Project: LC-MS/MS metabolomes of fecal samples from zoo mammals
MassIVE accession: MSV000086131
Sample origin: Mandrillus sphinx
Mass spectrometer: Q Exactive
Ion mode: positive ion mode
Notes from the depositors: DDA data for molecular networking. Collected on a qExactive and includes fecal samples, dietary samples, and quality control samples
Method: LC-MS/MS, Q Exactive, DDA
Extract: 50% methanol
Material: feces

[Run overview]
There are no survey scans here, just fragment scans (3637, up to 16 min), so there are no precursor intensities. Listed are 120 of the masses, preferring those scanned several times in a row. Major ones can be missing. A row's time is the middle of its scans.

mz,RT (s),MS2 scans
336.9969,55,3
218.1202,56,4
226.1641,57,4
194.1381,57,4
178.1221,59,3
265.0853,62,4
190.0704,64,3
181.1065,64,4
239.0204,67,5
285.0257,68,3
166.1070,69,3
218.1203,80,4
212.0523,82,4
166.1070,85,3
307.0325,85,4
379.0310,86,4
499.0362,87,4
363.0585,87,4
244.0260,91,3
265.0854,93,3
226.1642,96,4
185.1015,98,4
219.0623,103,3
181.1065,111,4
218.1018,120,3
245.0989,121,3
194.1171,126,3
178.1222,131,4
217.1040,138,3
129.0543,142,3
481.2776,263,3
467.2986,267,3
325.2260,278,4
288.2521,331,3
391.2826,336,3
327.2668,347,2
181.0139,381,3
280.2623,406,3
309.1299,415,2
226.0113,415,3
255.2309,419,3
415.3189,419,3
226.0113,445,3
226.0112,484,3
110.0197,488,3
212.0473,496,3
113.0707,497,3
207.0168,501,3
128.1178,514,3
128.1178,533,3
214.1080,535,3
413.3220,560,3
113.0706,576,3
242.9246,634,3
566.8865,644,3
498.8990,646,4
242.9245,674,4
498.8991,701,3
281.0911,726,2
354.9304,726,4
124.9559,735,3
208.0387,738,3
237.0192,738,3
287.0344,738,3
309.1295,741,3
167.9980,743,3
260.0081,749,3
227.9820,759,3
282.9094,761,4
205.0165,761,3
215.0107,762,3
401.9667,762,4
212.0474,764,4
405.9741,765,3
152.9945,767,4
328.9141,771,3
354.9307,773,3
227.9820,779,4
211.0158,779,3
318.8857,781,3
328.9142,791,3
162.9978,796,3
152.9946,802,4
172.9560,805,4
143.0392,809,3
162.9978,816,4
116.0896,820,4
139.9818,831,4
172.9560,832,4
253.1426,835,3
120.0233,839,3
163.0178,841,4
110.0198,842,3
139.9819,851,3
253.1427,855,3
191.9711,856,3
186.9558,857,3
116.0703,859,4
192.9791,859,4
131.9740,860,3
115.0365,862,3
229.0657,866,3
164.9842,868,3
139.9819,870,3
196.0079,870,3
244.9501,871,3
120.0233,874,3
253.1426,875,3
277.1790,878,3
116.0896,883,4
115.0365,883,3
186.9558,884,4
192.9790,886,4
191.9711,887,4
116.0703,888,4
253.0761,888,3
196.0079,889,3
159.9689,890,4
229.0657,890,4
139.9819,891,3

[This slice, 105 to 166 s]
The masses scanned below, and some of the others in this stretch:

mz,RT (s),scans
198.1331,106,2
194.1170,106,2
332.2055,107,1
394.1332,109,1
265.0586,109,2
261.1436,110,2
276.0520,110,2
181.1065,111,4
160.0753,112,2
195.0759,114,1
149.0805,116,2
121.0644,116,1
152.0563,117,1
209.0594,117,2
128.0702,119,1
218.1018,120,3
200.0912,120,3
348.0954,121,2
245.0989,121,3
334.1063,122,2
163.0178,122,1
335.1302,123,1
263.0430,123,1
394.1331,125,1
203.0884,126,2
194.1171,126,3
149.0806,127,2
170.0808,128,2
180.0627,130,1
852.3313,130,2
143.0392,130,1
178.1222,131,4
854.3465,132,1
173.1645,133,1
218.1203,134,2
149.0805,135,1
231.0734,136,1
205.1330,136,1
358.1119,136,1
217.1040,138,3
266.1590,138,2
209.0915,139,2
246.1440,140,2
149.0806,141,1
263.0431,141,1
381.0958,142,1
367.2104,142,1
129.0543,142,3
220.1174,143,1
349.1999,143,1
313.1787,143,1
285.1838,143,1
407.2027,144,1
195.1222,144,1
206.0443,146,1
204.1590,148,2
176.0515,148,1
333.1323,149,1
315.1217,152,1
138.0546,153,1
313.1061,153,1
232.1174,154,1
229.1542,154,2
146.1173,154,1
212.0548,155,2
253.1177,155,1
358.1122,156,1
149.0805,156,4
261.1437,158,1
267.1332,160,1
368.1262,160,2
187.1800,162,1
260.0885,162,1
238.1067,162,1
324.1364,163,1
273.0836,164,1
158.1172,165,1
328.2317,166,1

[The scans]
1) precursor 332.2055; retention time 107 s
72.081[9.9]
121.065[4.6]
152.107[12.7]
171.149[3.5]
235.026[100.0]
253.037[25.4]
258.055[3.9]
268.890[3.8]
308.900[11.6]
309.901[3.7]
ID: Fragments with one fitting formula: 152.107 C9H14NO+, 72.081 C4H10N+.

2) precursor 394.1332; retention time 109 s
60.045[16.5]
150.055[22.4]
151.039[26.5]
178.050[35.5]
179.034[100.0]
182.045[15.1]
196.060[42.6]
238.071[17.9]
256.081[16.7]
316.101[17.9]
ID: Likely formula C15H23NO11 ([M+H]+, ion C15H24NO11+). This scan alone may not settle the call.
Peak assignments: 256.081 C11H14NO6+; 196.060 C9H10NO4+; 182.045 C8H8NO4+; 179.034 C9H7O4+; 178.050 C9H8NO3+; 151.039 C8H7O3+; 150.055 C8H8NO2+; 60.045 C2H6NO+
Candidates for C15H23NO11 [M+H]+, with the chance of each: CC(=O)NC1C(O)CC(O)(C(=O)O)OC1C(OC(C)=O)C(O)COC(C)=O (0.15); CC(=O)NC(C(O)CC(=O)C(=O)O)C(O)C(OC(C)=O)C(O)COC(C)=O (0.05); CC(=O)NC1C(O)CC(O)(C(=O)O)OC1C(O)C(COC(C)=O)OC(C)=O (0.05); CC(=O)OCC(O)C(O)C1OC(O)(C(=O)O)C(C(C)=O)C(OC(C)=O)C1N (0.03); none of these (0.72)

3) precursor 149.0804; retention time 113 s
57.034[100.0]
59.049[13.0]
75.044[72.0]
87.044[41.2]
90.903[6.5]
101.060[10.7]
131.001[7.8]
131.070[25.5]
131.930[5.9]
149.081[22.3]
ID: The ion is C6H13O4+.
Peak assignments: 149.081 C6H13O4+ precursor; 131.070 C6H11O3+ (loss of H2O); 101.060 C5H9O2+ (loss of CH4O2); 87.044 C4H7O2+ (loss of C2H6O2); 75.044 C3H7O2+ (loss of C3H6O2); 59.049 C3H7O+ (loss of C3H6O3); 57.034 C3H5O+ (loss of C3H8O3)

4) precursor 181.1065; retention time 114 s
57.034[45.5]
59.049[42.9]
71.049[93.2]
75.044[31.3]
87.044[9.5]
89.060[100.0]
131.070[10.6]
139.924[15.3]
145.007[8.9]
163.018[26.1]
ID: The ion is C7H17O5+. Likely class: Glycerolipids.
Peak assignments: 131.070 C6H11O3+; 89.060 C4H9O2+ (loss of C3H8O3); 87.044 C4H7O2+; 75.044 C3H7O2+; 71.049 C4H7O+; 59.049 C3H7O+; 57.034 C3H5O+

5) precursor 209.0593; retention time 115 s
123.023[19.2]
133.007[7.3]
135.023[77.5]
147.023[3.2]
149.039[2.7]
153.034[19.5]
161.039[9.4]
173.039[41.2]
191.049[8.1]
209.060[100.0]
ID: The ion is best explained as C14H9O2+.

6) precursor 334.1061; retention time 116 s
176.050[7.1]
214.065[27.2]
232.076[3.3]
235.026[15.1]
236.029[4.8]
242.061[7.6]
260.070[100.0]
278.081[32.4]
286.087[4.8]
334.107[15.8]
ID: Level 4: C20H16NO4+.
Peak assignments: 334.107 C20H16NO4+ precursor; 286.087 C19H12NO2+ (loss of CH4O2); 278.081 C17H12NO3+ (loss of C3H4O); 260.070 C17H10NO2+ (loss of C3H6O2)

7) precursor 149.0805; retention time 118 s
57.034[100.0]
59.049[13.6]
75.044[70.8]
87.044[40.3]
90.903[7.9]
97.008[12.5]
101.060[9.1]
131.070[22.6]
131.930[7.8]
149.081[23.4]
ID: The ion is C6H13O4+.
Peak assignments: 149.081 C6H13O4+ precursor; 131.070 C6H11O3+ (loss of H2O); 101.060 C5H9O2+ (loss of CH4O2); 87.044 C4H7O2+ (loss of C2H6O2); 75.044 C3H7O2+ (loss of C3H6O2); 59.049 C3H7O+ (loss of C3H6O3); 57.034 C3H5O+ (loss of C3H8O3)

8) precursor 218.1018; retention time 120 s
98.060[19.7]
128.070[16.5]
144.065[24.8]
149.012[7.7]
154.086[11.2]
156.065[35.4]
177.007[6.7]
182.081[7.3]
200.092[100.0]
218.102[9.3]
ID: Likely formula C9H15NO5 ([M+H]+, ion C9H16NO5+).
Peak assignments: 218.102 C9H16NO5+ precursor; 200.092 C9H14NO4+ (loss of H2O); 182.081 C9H12NO3+ (loss of 2 H2O); 156.065 C7H10NO3+ (loss of C2H6O2); 154.086 C8H12NO2+ (loss of CH2O2 + H2O); 144.065 C6H10NO3+ (loss of C3H6O2); 128.070 C6H10NO2+ (loss of C3H6O3); 98.060 C5H8NO+

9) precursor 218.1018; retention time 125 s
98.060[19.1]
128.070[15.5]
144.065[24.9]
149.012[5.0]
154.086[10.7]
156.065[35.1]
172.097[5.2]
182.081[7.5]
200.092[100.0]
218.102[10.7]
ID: The ion is C9H16NO5+.
Peak assignments: 218.102 C9H16NO5+ precursor; 200.092 C9H14NO4+ (loss of H2O); 182.081 C9H12NO3+ (loss of 2 H2O); 172.097 C8H14NO3+ (loss of CH2O2); 156.065 C7H10NO3+ (loss of C2H6O2); 154.086 C8H12NO2+ (loss of CH2O2 + H2O); 144.065 C6H10NO3+ (loss of C3H6O2); 128.070 C6H10NO2+ (loss of C3H6O3); 98.060 C5H8NO+

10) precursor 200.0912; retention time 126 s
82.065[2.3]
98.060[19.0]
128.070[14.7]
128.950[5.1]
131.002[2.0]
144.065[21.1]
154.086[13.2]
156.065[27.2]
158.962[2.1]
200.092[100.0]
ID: The ion is C9H14NO4+. Likely class: Carboxylic acids and derivatives.
Peak assignments: 200.092 C9H14NO4+ precursor; 156.065 C7H10NO3+ (loss of C2H4O); 154.086 C8H12NO2+ (loss of CH2O2); 144.065 C6H10NO3+ (loss of C3H4O); 128.070 C6H10NO2+ (loss of C3H4O2); 98.060 C5H8NO+; 82.065 C5H8N+

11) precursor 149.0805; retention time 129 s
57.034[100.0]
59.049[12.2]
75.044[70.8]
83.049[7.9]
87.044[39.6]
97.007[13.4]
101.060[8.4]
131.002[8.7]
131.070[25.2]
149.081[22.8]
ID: The ion is C6H13O4+.
Peak assignments: 149.081 C6H13O4+ precursor; 131.070 C6H11O3+ (loss of H2O); 101.060 C5H9O2+ (loss of CH4O2); 87.044 C4H7O2+ (loss of C2H6O2); 83.049 C5H7O+; 75.044 C3H7O2+ (loss of C3H6O2); 59.049 C3H7O+ (loss of C3H6O3); 57.034 C3H5O+ (loss of C3H8O3)

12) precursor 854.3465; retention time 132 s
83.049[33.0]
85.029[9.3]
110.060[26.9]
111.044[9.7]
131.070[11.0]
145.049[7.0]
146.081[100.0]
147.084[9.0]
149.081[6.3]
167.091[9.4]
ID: Fragments with one fitting formula: 167.091 C6H15O5+, 149.081 C6H13O4+, 146.081 C6H12NO3+, 145.049 C6H9O4+, 131.070 C6H11O3+, 111.044 C6H7O2+, 110.060 C6H8NO+, 85.029 C4H5O2+, 83.049 C5H7O+.

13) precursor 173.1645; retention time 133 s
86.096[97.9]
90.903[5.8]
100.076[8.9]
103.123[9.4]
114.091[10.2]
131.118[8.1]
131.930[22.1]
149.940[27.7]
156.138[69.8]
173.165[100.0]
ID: Likely formula C9H20N2O ([M+H]+, ion C9H21N2O+). Likely class: Carboximidic acids and derivatives.
Peak assignments: 173.165 C9H21N2O+ precursor; 156.138 C9H18NO+ (loss of NH3); 131.118 C6H15N2O+ (loss of C3H6); 114.091 C6H12NO+ (loss of C3H9N); 103.123 C5H15N2+ (loss of C4H6O); 100.076 C5H10NO+ (loss of C4H11N); 86.096 C5H12N+ (loss of C4H9NO)
Candidates for C9H20N2O [M+H]+, with the chance of each: N-(5-aminopentyl)butanamide, CCCC(=O)NCCCCCN (in silico) (0.11); N-(5-aminopentyl)-2-methylpropanamide, CC(C)C(=O)NCCCCCN (0.05); none of these (0.84)

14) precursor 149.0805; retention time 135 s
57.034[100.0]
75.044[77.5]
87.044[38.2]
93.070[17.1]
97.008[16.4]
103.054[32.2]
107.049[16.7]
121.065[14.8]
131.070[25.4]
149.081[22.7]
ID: The ion is C6H13O4+.
Peak assignments: 149.081 C6H13O4+ precursor; 131.070 C6H11O3+ (loss of H2O); 87.044 C4H7O2+ (loss of C2H6O2); 75.044 C3H7O2+ (loss of C3H6O2); 57.034 C3H5O+ (loss of C3H8O3)

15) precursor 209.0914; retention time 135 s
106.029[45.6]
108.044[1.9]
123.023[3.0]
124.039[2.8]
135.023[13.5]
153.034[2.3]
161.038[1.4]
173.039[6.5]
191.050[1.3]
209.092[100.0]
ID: Level 3: C10H12N2O3 | [M+H]+ | O=C(O)CCCNC(=O)c1cccnc1 or isomer. Belongs to Carboxylic acids and derivatives.
Peak assignments: 209.092 C10H13N2O3+ precursor; 124.039 C6H6NO2+ (loss of C4H7NO); 108.044 C6H6NO+; 106.029 C6H4NO+

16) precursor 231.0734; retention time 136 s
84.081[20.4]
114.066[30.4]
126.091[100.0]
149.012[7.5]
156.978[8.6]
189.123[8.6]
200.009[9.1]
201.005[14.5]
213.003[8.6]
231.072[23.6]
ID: Comes out with scan 15, and the two masses fit one molecule, C10H12N2O3, as [M+H]+ there and [M+Na]+ here. Without that clue: [M+Na]+ of C10H12N2O3; best candidate, uncertain: Picamilon, O=C(O)CCCNC(=O)c1cccnc1. This ion alone may not settle the call.
Peak assignments: 231.072 C10H12N2NaO3+ precursor; 126.091 C7H12NO+; 84.081 C5H10N+

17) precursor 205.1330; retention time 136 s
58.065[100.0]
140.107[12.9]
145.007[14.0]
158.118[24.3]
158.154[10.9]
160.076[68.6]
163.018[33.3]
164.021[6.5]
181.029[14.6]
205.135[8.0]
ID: Likely formula C12H16N2O ([M+H]+, ion C12H17N2O+). Likely class: Indoles and derivatives.
Peak assignments: 205.135 C12H17N2O+ precursor; 160.076 C10H10NO+ (loss of C2H7N); 140.107 C8H14NO+ (loss of C4H3N); 58.065 C3H8N+
Candidates for C12H16N2O [M+H]+, with the chance of each: Bufotenine, CN(C)CCc1c[nH]c2ccc(O)cc12 (0.23); Psilocin, CN(C)CCc1c[nH]c2cccc(O)c12 (0.09); none of these (0.68)

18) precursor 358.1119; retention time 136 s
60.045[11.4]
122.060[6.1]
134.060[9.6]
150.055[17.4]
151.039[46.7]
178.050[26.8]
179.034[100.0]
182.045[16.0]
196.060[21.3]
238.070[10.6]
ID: The ion is C15H20NO9+. Likely class: Carboxylic acids and derivatives.
Peak assignments: 238.070 C11H12NO5+; 196.060 C9H10NO4+; 182.045 C8H8NO4+; 179.034 C9H7O4+; 178.050 C9H8NO3+; 151.039 C8H7O3+; 150.055 C8H8NO2+; 134.060 C8H8NO+; 122.060 C7H8NO+; 60.045 C2H6NO+

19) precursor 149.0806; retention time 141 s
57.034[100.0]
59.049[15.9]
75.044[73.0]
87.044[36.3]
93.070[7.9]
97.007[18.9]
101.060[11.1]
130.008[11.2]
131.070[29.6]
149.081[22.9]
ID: The ion is C6H13O4+.
Peak assignments: 149.081 C6H13O4+ precursor; 131.070 C6H11O3+ (loss of H2O); 101.060 C5H9O2+ (loss of CH4O2); 87.044 C4H7O2+ (loss of C2H6O2); 75.044 C3H7O2+ (loss of C3H6O2); 59.049 C3H7O+ (loss of C3H6O3); 57.034 C3H5O+ (loss of C3H8O3)

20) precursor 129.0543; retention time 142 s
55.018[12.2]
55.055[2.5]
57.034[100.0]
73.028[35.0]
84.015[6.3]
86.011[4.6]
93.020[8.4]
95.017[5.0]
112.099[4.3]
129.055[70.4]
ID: The ion is C6H9O3+.
Peak assignments: 129.055 C6H9O3+ precursor; 73.028 C3H5O2+ (loss of C3H4O); 57.034 C3H5O+ (loss of C3H4O2); 55.018 C3H3O+ (loss of C3H6O2)

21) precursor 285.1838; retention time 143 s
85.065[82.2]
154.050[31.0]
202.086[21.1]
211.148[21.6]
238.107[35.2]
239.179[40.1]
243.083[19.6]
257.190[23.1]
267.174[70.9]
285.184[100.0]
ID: The ion is C19H25O2+.
Peak assignments: 285.184 C19H25O2+ precursor; 267.174 C19H23O+ (loss of H2O); 257.190 C18H25O+ (loss of CO); 239.179 C18H23+ (loss of CH2O2); 211.148 C16H19+ (loss of C3H6O2); 85.065 C5H9O+

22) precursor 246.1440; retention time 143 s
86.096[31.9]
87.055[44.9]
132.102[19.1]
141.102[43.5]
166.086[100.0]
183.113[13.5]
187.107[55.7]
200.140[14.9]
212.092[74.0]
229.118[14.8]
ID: Likely formula C10H19N3O4 ([M+H]+, ion C10H20N3O4+).
Peak assignments: 229.118 C10H17N2O4+ (loss of NH3); 200.140 C9H18N3O2+ (loss of CH2O2); 187.107 C8H15N2O3+ (loss of C2H5NO); 183.113 C9H15N2O2+ (loss of CH5NO2); 166.086 C9H12NO2+; 141.102 C7H13N2O+; 132.102 C6H14NO2+; 87.055 C3H7N2O+; 86.096 C5H12N+
Candidates for C10H19N3O4 [M+H]+, with the chance of each: Asparaginyl-Isoleucine, CCC(C)C(NC(=O)C(N)CC(N)=O)C(=O)O (0.18); Asn-Leu, CC(C)CC(NC(=O)C(N)CC(N)=O)C(=O)O (0.04); none of these (0.78)

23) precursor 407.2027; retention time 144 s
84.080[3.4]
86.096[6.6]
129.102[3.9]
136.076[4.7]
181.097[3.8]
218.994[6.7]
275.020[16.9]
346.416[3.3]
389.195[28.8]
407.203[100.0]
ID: Fragments with one fitting formula: 136.076 C8H10NO+, 129.102 C6H13N2O+, 86.096 C5H12N+, 84.080 C5H10N+. Often a marker: 136.076 (tyrosine immonium), 86.096 (leucine or isoleucine immonium); isomers are possible.

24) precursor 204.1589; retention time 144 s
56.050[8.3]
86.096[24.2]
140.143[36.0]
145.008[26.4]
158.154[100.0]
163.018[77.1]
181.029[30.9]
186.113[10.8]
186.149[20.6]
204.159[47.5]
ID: Likely formula C10H21NO3 ([M+H]+, ion C10H22NO3+).
Peak assignments: 204.159 C10H22NO3+ precursor; 186.149 C10H20NO2+ (loss of H2O); 158.154 C9H20NO+ (loss of CH2O2); 140.143 C9H18N+ (loss of CH2O2 + H2O); 86.096 C5H12N+; 56.050 C3H6N+
Candidates for C10H21NO3 [M+H]+, with the chance of each: 2-(3-hydroxybutan-2-ylamino)-4-methylpentanoic acid, CC(C)CC(NC(C)C(C)O)C(=O)O (0.36); CCC(C)C(NC(C)C(C)O)C(=O)O (in silico) (0.05); none of these (0.59)

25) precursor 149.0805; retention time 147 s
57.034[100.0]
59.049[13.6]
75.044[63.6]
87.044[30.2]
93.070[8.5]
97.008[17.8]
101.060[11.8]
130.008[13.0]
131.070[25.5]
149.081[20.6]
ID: The ion is C6H13O4+.
Peak assignments: 149.081 C6H13O4+ precursor; 131.070 C6H11O3+ (loss of H2O); 101.060 C5H9O2+ (loss of CH4O2); 87.044 C4H7O2+ (loss of C2H6O2); 75.044 C3H7O2+ (loss of C3H6O2); 59.049 C3H7O+ (loss of C3H6O3); 57.034 C3H5O+ (loss of C3H8O3)

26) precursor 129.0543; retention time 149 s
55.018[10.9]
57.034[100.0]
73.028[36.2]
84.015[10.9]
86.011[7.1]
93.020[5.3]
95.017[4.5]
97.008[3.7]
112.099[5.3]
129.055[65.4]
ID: The ion is C6H9O3+.
Peak assignments: 129.055 C6H9O3+ precursor; 73.028 C3H5O2+ (loss of C3H4O); 57.034 C3H5O+ (loss of C3H4O2); 55.018 C3H3O+ (loss of C3H6O2)

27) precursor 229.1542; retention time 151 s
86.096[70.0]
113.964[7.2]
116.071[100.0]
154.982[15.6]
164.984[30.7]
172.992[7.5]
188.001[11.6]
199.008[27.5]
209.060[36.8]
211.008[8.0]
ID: Likely formula C11H20N2O3 ([M+H]+, ion C11H21N2O3+). Likely class: Carboxylic acids and derivatives.
Peak assignments: 116.071 C5H10NO2+; 86.096 C5H12N+
Candidates for C11H20N2O3 [M+H]+, with the chance of each: Leucylproline, CC(C)CC(N)C(=O)N1CCCC1C(=O)O (0.18); H-Ile-Pro-OH, CCC(C)C(N)C(=O)N1CCCC1C(=O)O (0.12); none of these (0.70)

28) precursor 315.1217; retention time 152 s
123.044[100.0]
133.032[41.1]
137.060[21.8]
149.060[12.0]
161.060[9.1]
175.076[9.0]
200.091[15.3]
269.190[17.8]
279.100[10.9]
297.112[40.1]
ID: Likely formula C18H18O5 ([M+H]+, ion C18H19O5+).
Peak assignments: 297.112 C18H17O4+ (loss of H2O); 175.076 C11H11O2+; 161.060 C10H9O2+; 149.060 C9H9O2+; 137.060 C8H9O2+; 123.044 C7H7O2+

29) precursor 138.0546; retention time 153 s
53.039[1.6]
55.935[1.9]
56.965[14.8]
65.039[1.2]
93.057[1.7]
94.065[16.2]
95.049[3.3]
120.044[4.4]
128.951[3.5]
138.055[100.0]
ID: The ion is C7H8NO2+. Likely class: Benzene and substituted derivatives.
Peak assignments: 138.055 C7H8NO2+ precursor; 120.044 C7H6NO+ (loss of H2O); 95.049 C6H7O+ (loss of HNCO); 94.065 C6H8N+ (loss of CO2); 93.057 C6H7N+•; 65.039 C5H5+ (loss of C2H3NO2); 53.039 C4H5+ (loss of C3H3NO2)

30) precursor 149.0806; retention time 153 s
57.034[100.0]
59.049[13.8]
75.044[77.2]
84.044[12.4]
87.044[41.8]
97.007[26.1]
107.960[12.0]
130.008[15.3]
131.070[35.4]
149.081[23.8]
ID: The ion is C6H13O4+.
Peak assignments: 149.081 C6H13O4+ precursor; 131.070 C6H11O3+ (loss of H2O); 87.044 C4H7O2+ (loss of C2H6O2); 75.044 C3H7O2+ (loss of C3H6O2); 59.049 C3H7O+ (loss of C3H6O3); 57.034 C3H5O+ (loss of C3H8O3)

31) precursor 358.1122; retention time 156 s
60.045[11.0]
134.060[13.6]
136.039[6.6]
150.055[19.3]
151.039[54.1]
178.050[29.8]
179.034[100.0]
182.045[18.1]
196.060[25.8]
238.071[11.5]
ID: The ion is C15H20NO9+. Likely class: Carboxylic acids and derivatives.
Peak assignments: 238.071 C11H12NO5+; 196.060 C9H10NO4+; 182.045 C8H8NO4+; 179.034 C9H7O4+; 178.050 C9H8NO3+; 151.039 C8H7O3+; 150.055 C8H8NO2+; 136.039 C7H6NO2+; 134.060 C8H8NO+; 60.045 C2H6NO+

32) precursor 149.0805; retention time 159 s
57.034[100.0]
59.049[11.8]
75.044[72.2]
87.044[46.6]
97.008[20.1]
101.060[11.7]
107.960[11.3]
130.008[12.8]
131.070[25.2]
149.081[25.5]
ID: The ion is C6H13O4+.
Peak assignments: 149.081 C6H13O4+ precursor; 131.070 C6H11O3+ (loss of H2O); 101.060 C5H9O2+ (loss of CH4O2); 87.044 C4H7O2+ (loss of C2H6O2); 75.044 C3H7O2+ (loss of C3H6O2); 59.049 C3H7O+ (loss of C3H6O3); 57.034 C3H5O+ (loss of C3H8O3)

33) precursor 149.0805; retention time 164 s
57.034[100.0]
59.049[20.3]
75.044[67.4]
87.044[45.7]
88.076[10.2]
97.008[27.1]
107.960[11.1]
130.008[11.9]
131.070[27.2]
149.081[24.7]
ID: The ion is C6H13O4+.
Peak assignments: 149.081 C6H13O4+ precursor; 131.070 C6H11O3+ (loss of H2O); 87.044 C4H7O2+ (loss of C2H6O2); 75.044 C3H7O2+ (loss of C3H6O2); 59.049 C3H7O+ (loss of C3H6O3); 57.034 C3H5O+ (loss of C3H8O3)

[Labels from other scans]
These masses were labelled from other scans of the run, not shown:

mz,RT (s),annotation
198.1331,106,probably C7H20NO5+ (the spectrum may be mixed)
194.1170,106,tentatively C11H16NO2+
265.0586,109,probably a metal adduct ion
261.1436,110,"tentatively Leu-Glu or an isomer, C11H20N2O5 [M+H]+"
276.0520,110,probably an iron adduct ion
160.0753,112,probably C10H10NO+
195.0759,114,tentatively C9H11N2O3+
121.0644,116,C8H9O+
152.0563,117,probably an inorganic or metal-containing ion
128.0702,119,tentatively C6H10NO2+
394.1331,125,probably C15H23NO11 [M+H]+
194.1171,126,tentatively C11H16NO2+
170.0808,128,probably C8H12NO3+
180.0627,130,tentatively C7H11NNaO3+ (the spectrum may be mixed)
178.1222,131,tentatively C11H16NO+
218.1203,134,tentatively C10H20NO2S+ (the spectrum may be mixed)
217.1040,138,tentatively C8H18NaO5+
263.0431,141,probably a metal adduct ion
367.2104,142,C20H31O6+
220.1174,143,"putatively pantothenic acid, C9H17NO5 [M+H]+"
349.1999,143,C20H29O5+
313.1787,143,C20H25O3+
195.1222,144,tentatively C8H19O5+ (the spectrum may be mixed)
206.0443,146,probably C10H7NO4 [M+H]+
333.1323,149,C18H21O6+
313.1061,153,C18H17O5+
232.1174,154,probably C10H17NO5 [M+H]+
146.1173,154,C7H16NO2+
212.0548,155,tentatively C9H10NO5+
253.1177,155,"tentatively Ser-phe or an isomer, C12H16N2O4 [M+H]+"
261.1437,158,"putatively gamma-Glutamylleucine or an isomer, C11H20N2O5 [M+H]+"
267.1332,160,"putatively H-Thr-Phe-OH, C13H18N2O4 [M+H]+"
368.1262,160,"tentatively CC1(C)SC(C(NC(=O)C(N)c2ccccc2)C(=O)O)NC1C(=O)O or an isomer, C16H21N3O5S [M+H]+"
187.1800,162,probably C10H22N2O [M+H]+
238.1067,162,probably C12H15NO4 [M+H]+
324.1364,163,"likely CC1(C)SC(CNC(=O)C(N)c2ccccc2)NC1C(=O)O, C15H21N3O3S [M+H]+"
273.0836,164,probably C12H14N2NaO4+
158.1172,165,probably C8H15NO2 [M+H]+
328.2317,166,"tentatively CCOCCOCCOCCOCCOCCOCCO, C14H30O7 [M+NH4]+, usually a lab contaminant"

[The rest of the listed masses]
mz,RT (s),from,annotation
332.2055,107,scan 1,unknown
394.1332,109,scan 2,probably C15H23NO11 [M+H]+
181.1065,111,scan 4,C7H17O5+
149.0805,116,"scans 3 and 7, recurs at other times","C6H13O4+ (perhaps background, or a peak's tail)"
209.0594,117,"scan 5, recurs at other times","C14H9O2+ (perhaps background, or a peak's tail)"
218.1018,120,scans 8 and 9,probably C9H15NO5 [M+H]+
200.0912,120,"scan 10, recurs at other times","C9H14NO4+ (perhaps background, or a peak's tail)"
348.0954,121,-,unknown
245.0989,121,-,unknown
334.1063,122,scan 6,C20H16NO4+
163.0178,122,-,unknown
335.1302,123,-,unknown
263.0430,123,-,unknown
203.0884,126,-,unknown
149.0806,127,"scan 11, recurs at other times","C6H13O4+ (perhaps background, or a peak's tail)"
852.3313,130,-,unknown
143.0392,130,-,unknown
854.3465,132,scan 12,unknown
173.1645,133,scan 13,probably C9H20N2O [M+H]+
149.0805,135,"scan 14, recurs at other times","C6H13O4+ (perhaps background, or a peak's tail)"
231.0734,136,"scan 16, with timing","tentatively Picamilon, C10H12N2O3 [M+Na]+, though it may just be [M+Na]+ of the molecule that gives 209.0915 (tentatively O=C(O)CCCNC(=O)c1cccnc1 or an isomer)"
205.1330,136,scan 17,probably C12H16N2O [M+H]+
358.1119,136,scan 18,C15H20NO9+
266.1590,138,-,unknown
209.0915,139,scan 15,"tentatively O=C(O)CCCNC(=O)c1cccnc1 or an isomer, C10H12N2O3 [M+H]+"
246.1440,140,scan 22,probably C10H19N3O4 [M+H]+
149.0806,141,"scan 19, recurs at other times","C6H13O4+ (perhaps background, or a peak's tail)"
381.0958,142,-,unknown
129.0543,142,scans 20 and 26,C6H9O3+
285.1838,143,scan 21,C19H25O2+
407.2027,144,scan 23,unknown
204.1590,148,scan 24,probably C10H21NO3 [M+H]+
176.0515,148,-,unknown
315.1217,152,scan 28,probably C18H18O5 [M+H]+
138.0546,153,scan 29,C7H8NO2+
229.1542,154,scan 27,probably C11H20N2O3 [M+H]+
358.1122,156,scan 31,C15H20NO9+
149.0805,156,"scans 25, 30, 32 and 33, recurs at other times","C6H13O4+ (perhaps background, or a peak's tail)"
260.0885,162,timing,probably [M+Na]+ of the molecule that gives 238.1067 (C12H15NO4)

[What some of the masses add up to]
- At 162 s, 2 masses probably come from one molecule, C12H15NO4: 238.1067 [M+H]+ and 260.0885 [M+Na]+.